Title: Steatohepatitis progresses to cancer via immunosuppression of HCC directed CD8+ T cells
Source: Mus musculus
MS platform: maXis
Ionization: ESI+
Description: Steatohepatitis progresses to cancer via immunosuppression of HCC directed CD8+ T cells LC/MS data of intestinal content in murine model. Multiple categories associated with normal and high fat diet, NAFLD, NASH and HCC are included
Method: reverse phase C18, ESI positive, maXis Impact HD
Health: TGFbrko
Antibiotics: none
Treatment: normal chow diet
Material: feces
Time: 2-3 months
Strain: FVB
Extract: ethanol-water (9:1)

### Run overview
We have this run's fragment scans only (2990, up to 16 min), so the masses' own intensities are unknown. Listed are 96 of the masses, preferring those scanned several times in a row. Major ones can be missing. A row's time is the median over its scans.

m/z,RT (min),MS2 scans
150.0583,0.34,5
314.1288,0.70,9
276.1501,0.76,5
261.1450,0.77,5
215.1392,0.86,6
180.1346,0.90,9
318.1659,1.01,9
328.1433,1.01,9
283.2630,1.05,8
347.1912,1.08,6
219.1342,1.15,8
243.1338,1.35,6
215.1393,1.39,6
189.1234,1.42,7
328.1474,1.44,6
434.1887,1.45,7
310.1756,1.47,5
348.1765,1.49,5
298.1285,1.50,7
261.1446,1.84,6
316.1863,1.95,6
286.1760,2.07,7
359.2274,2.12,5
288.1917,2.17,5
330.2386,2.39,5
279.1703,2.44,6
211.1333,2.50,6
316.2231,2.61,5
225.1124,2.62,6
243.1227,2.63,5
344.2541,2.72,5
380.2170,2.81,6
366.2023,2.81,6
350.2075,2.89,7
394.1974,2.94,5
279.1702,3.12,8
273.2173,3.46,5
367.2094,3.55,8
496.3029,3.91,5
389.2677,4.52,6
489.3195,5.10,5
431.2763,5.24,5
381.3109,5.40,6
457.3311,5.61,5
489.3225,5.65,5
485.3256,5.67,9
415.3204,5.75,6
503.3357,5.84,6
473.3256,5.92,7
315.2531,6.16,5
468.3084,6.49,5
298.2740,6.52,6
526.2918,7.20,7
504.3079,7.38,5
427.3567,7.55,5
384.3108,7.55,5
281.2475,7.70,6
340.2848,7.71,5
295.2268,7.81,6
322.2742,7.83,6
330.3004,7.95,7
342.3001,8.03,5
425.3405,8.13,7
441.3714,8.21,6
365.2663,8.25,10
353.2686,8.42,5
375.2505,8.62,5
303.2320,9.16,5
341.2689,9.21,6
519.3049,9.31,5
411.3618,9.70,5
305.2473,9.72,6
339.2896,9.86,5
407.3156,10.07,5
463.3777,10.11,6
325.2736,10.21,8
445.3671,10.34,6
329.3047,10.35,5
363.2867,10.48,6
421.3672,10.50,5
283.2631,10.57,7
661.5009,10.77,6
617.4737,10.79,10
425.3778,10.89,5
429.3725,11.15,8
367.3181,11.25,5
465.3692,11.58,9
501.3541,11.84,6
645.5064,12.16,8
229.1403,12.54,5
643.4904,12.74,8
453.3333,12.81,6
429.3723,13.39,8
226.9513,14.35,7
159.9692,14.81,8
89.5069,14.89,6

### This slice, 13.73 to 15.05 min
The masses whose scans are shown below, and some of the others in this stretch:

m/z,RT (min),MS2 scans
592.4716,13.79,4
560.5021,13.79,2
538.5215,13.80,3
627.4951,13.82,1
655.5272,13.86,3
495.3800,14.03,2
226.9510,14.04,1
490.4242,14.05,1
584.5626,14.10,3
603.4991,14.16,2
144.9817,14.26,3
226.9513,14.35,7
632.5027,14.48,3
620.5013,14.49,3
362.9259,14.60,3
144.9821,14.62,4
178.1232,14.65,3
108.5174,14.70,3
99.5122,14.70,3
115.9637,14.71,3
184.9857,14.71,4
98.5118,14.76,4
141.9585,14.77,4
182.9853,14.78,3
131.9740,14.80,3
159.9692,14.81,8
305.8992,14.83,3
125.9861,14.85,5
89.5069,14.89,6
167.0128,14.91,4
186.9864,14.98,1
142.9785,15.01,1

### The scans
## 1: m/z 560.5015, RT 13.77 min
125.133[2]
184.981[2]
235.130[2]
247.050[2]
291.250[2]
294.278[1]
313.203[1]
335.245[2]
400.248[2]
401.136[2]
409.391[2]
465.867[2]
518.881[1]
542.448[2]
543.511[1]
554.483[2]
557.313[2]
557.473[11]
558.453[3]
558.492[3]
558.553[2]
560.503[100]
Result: Tentative composition C36H66NO3+. A better scan would help confirm this.

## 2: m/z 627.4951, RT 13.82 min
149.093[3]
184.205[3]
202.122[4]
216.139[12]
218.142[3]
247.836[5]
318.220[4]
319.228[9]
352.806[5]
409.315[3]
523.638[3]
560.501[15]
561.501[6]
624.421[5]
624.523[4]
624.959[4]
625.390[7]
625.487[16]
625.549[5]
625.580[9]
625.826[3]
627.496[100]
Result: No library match. No confident formula.

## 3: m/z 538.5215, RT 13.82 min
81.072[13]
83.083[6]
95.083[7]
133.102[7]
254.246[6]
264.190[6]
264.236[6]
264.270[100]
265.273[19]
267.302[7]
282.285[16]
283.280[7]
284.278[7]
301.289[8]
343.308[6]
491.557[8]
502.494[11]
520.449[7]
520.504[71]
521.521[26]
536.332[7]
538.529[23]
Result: The ion is C34H68NO3+. A better scan would help confirm this.

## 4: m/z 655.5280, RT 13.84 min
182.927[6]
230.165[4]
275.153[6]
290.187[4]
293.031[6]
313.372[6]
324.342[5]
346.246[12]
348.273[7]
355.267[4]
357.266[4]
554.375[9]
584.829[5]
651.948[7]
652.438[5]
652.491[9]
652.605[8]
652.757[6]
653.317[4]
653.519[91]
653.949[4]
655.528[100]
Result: Likely inorganic or metal-containing ion. A better scan would help confirm this.

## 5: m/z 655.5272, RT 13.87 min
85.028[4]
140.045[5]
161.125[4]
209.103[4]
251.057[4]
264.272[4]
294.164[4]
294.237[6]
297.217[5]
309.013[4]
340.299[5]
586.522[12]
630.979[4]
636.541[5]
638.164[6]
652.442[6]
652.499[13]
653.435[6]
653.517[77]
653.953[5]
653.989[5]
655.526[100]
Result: Likely inorganic or metal-containing ion. A better scan would help confirm this.

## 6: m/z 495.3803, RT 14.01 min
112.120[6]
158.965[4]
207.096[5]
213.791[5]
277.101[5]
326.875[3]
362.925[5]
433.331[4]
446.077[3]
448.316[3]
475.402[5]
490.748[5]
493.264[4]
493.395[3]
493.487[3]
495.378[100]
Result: Tentative composition C31H52NaO3+. This ion alone may not settle the call.

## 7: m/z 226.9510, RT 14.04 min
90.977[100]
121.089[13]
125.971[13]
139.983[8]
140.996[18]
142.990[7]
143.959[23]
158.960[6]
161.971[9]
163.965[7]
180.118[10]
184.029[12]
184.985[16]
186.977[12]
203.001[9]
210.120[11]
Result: Likely salt cluster ion.

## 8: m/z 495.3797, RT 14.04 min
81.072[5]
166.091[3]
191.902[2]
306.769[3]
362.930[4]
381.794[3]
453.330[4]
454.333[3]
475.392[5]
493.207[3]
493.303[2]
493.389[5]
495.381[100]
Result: Tentative composition C31H52NaO3+. This ion alone may not settle the call.

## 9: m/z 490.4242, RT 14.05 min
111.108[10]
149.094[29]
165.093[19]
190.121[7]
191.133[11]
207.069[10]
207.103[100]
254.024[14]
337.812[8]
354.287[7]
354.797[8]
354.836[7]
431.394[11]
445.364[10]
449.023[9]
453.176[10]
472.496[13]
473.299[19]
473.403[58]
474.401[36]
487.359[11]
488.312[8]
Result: Tentative composition C31H56NO3+.

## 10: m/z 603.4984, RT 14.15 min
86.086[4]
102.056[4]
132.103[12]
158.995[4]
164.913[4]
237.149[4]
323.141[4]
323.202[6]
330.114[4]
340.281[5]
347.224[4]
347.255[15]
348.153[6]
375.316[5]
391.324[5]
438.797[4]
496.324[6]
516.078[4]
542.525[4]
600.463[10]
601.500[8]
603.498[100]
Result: Tentative composition C38H67O5+.

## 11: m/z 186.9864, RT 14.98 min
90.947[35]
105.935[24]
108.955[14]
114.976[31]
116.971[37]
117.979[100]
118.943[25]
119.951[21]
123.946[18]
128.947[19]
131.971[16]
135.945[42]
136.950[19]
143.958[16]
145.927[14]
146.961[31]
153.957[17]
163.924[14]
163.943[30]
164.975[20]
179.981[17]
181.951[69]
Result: Likely inorganic or metal-containing ion.

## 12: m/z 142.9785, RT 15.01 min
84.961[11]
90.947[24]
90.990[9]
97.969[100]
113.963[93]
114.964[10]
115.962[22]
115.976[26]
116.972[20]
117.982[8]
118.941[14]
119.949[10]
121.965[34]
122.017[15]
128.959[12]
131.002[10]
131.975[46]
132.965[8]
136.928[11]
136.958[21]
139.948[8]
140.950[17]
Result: Likely inorganic or metal-containing ion.

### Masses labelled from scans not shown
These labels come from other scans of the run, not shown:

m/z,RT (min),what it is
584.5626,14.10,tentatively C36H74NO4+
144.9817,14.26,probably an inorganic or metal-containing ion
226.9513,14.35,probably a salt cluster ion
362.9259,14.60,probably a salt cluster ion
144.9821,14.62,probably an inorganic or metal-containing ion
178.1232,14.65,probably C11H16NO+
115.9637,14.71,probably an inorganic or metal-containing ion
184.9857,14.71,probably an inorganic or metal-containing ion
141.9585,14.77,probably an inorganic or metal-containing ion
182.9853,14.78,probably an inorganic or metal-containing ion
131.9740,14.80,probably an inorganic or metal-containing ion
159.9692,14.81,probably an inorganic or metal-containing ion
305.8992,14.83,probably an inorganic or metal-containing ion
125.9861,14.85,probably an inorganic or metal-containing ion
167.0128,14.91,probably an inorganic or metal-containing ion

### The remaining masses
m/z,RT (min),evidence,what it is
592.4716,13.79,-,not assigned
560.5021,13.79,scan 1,tentatively C36H66NO3+
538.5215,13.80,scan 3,probably C34H68NO3+
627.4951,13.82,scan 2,not assigned
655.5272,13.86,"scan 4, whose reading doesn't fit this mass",not assigned
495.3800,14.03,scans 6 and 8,tentatively C31H52NaO3+
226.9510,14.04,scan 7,probably a salt cluster ion
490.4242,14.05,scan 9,tentatively C31H56NO3+
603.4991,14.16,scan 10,tentatively C38H67O5+
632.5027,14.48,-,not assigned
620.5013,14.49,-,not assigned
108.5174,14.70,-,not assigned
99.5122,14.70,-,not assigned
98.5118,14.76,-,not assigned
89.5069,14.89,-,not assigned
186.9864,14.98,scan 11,probably an inorganic or metal-containing ion
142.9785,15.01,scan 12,probably an inorganic or metal-containing ion